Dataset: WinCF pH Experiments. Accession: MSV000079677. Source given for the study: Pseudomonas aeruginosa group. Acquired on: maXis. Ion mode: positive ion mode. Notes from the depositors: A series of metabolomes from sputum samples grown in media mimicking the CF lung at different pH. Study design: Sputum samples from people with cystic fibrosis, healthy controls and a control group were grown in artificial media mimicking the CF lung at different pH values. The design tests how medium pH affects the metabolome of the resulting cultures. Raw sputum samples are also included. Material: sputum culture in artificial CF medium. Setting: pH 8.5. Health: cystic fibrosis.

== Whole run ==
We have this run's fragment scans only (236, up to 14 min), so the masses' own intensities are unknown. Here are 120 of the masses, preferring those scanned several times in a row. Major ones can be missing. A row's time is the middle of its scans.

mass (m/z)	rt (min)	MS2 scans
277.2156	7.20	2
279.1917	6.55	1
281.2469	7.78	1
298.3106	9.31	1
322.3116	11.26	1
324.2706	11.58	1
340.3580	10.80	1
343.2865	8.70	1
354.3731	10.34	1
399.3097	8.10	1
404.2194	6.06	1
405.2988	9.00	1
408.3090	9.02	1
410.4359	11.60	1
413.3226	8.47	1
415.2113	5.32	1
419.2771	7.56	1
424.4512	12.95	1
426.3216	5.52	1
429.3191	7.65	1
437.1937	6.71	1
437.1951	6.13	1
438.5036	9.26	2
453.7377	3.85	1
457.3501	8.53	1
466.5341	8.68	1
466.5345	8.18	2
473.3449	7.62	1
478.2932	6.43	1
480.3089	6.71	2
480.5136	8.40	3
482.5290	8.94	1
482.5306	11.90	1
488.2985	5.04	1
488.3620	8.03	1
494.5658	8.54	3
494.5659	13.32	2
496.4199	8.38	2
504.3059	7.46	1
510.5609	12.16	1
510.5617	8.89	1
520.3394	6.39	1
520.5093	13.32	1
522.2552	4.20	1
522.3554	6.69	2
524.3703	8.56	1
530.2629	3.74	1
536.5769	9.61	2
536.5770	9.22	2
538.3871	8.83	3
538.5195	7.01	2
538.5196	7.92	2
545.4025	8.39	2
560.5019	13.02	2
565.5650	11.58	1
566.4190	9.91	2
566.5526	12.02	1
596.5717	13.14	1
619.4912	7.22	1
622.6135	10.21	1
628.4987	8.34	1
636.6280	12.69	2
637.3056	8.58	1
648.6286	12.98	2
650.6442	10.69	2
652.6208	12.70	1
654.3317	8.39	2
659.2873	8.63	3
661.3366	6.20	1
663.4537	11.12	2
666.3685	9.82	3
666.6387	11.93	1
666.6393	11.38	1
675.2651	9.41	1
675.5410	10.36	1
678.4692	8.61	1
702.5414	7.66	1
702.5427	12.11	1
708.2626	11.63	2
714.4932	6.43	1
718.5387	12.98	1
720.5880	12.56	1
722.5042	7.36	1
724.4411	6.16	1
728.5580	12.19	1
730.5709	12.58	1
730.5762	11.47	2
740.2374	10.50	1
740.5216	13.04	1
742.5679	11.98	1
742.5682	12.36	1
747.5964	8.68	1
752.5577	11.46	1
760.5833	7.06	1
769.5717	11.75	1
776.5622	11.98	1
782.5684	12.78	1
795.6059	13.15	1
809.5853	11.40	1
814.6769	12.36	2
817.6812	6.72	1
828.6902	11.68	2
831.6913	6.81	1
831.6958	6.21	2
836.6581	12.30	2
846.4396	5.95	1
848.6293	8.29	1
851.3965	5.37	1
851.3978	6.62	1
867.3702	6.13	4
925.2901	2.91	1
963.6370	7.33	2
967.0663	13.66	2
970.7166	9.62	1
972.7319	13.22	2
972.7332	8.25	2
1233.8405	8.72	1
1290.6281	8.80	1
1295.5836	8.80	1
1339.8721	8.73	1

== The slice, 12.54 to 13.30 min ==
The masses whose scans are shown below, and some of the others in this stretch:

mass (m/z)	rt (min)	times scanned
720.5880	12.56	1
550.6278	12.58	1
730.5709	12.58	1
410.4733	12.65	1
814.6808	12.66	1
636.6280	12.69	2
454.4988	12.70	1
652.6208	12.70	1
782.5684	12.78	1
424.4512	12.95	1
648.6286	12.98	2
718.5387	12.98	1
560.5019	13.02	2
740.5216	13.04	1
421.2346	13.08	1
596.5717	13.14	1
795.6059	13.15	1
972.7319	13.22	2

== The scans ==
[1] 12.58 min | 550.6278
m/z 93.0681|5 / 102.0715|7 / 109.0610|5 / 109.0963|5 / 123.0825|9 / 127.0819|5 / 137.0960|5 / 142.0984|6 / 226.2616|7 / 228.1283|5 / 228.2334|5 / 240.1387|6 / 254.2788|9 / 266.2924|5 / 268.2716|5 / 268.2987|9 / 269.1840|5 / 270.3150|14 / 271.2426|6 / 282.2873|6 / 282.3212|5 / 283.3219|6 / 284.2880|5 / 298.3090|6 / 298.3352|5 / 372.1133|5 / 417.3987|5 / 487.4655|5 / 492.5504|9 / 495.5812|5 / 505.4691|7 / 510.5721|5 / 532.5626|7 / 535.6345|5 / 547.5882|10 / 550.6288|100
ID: Ion formula probably C38H80N+.

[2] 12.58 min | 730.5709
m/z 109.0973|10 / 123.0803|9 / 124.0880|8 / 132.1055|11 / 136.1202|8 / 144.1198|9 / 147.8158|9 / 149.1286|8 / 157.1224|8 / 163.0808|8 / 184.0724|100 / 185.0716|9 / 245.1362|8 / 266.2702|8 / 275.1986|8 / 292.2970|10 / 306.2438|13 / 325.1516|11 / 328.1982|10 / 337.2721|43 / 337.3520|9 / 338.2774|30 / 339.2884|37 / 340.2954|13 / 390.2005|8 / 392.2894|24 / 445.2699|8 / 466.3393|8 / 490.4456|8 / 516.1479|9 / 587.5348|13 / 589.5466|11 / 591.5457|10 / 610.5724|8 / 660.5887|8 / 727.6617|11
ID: Ion formula probably C41H81NO7P+. A better scan would help confirm this. Confidence 0.78.
Peaks:
123.0803: C8H11O+
157.1224: C9H17O2+
275.1986: C18H27O2+
306.2438: C19H32NO2+
337.2721: C21H37O3+
339.2884: C21H39O3+
392.2894: C20H43NO4P+
445.2699: C23H42O6P+
591.5457: C35H76O4P+
610.5724: C38H76NO4+

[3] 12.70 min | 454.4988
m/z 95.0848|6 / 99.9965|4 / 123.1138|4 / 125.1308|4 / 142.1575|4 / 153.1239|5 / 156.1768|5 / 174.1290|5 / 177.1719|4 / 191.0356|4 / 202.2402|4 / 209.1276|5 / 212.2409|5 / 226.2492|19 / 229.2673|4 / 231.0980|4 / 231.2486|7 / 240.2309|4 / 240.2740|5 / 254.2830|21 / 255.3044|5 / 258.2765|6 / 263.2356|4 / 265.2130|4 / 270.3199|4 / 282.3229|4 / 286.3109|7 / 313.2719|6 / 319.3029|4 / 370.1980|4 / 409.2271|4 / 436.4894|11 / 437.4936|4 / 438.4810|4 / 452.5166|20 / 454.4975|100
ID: Ion formula probably C30H64NO+.

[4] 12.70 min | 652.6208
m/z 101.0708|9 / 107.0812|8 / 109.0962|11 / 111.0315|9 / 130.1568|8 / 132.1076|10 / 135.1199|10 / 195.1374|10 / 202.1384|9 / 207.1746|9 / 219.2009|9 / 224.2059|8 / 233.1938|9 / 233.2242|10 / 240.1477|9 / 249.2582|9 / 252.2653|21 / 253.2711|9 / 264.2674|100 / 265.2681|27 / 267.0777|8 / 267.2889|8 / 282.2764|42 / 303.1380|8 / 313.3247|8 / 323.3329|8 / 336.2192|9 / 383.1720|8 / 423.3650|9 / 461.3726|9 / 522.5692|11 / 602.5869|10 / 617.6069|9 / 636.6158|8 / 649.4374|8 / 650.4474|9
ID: Probably Cer 41:1;O3, C41H81NO4, as [M+H]+.

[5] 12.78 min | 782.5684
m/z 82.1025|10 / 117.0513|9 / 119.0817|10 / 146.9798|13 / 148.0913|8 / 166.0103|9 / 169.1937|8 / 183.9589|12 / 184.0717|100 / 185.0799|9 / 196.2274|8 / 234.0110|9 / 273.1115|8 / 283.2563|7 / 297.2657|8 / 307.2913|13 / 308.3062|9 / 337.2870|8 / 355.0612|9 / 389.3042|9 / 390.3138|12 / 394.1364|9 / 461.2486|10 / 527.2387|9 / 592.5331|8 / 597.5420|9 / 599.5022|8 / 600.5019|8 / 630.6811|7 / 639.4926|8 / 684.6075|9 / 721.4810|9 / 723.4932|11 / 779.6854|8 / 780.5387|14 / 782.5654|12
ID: Probably PC 36:4, C44H80NO8P, as [M+H]+. Confidence 0.74.
Peaks:
185.0799: C9H13O4+
273.1115: C16H17O4+
389.3042: C25H41O3+
597.5420: C37H73O5+
599.5022: C39H67O4+
723.4932: C41H72O8P+
782.5654: C44H81NO8P+ (precursor)

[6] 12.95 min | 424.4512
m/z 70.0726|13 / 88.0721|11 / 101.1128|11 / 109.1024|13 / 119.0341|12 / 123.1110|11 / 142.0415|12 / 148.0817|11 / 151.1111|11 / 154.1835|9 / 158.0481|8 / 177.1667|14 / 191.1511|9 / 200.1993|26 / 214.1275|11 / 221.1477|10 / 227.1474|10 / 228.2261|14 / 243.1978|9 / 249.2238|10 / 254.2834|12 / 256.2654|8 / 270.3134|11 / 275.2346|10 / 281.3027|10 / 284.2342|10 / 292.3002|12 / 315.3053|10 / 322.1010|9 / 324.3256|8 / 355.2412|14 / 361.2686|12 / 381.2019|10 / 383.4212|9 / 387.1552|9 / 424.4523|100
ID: Ion formula probably C28H58NO+.

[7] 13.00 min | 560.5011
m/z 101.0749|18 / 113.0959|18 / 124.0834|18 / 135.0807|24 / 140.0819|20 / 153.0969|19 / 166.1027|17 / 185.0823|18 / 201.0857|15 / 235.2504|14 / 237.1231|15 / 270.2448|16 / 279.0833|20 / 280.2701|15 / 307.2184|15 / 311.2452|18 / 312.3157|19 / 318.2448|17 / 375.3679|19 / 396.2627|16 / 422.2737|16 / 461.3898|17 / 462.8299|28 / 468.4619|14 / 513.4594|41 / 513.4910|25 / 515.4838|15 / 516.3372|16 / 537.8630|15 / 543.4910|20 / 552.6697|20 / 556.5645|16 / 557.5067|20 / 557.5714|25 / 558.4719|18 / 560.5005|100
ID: Ion formula C34H67NNaO3+; adduct and structure open. This ion alone may not settle the call. Some main peaks are unassigned, so the spectrum may be mixed.

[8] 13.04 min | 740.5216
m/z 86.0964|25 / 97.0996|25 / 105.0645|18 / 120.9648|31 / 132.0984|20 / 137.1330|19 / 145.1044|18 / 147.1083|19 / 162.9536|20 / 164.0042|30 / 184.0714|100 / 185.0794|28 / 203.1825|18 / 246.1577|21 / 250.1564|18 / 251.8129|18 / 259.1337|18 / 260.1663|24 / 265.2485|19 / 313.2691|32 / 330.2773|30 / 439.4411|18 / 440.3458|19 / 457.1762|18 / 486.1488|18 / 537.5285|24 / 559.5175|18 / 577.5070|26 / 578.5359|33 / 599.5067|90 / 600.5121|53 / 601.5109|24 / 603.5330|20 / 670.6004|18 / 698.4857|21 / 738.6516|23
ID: Ion formula C39H76NNaO8P+; adduct and structure open. Confidence 0.94. Class: Glycerophospholipids. This ion alone may not settle the call.
Peaks:
86.0964: C5H12N+
137.1330: C10H17+
259.1337: C16H19O3+
265.2485: C16H34NaO+
537.5285: C38H67N+•
603.5330: C37H72NaO4+

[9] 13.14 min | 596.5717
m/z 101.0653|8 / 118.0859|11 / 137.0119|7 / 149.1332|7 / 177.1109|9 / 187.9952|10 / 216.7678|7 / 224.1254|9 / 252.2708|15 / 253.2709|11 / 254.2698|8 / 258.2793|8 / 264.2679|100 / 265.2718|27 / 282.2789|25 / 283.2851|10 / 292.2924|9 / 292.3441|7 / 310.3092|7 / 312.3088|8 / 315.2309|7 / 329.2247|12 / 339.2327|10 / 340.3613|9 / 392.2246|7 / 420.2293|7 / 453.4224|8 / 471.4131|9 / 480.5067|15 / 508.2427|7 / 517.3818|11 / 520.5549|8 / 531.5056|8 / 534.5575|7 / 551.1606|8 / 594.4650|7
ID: Low-mass fragments fit 149.1332 C11H17+, 118.0859 C5H12NO2+.

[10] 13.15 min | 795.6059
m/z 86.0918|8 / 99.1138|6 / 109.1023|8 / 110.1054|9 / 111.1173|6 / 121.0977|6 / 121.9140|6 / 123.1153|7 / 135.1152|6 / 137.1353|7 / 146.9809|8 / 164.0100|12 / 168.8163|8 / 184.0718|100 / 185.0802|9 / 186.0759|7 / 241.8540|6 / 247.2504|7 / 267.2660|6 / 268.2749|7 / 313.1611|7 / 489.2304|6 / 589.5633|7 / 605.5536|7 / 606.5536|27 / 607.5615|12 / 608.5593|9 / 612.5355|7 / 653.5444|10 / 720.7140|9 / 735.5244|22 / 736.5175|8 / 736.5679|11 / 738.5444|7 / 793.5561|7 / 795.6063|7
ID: Tentatively the lipid PC O-38:5 (C46H84NO7P, [M+H]+). What was isolated is the M+1 isotope of that ion. Confidence 0.59.

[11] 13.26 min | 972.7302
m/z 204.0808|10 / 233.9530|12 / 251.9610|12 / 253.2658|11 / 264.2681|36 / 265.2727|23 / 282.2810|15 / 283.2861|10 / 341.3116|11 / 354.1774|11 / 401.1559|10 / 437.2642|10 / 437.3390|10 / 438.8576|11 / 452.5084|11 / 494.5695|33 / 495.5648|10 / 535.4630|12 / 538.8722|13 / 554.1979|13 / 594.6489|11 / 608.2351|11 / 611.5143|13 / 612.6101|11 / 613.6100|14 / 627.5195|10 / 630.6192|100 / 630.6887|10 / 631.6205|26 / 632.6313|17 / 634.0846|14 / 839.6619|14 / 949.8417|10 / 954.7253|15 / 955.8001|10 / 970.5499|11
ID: Probably Hex2Cer 42:2;O2, C54H101NO13, as [M+H]+. Confidence 0.74.
Peaks:
204.0808: C15H10N+
264.2681: C18H34N+
354.1774: C14H28NO9+
437.3390: C30H45O2+
612.6101: C42H78NO+
613.6100: C39H81O4+
627.5195: C37H71O7+
630.6192: C42H80NO2+
630.6887: C44H88N+
632.6313: C42H82NO2+
839.6619: C49H91O10+
954.7253: C54H100NO12+

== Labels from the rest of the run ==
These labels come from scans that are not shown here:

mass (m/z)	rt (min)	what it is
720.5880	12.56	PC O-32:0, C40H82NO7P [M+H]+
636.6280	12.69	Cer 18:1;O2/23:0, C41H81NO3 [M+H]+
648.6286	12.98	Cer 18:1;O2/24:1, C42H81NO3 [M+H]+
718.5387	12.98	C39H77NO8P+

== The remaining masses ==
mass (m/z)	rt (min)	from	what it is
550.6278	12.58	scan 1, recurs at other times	tentatively C38H80N+ (perhaps background, or a peak's tail)
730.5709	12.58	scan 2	tentatively C41H81NO7P+
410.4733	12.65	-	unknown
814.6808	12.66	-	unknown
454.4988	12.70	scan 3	tentatively C30H64NO+
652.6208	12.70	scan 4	likely Cer 41:1;O3, C41H81NO4 [M+H]+
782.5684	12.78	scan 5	likely PC 36:4, C44H80NO8P [M+H]+
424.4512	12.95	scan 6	tentatively C28H58NO+
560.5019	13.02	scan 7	probably C34H67NNaO3+ (the spectrum may be mixed)
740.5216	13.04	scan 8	probably C39H76NNaO8P+
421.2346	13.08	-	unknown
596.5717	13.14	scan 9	unknown
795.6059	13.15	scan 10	perhaps an isotope peak of C46H85NO7P+
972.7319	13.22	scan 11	likely Hex2Cer 42:2;O2, C54H101NO13 [M+H]+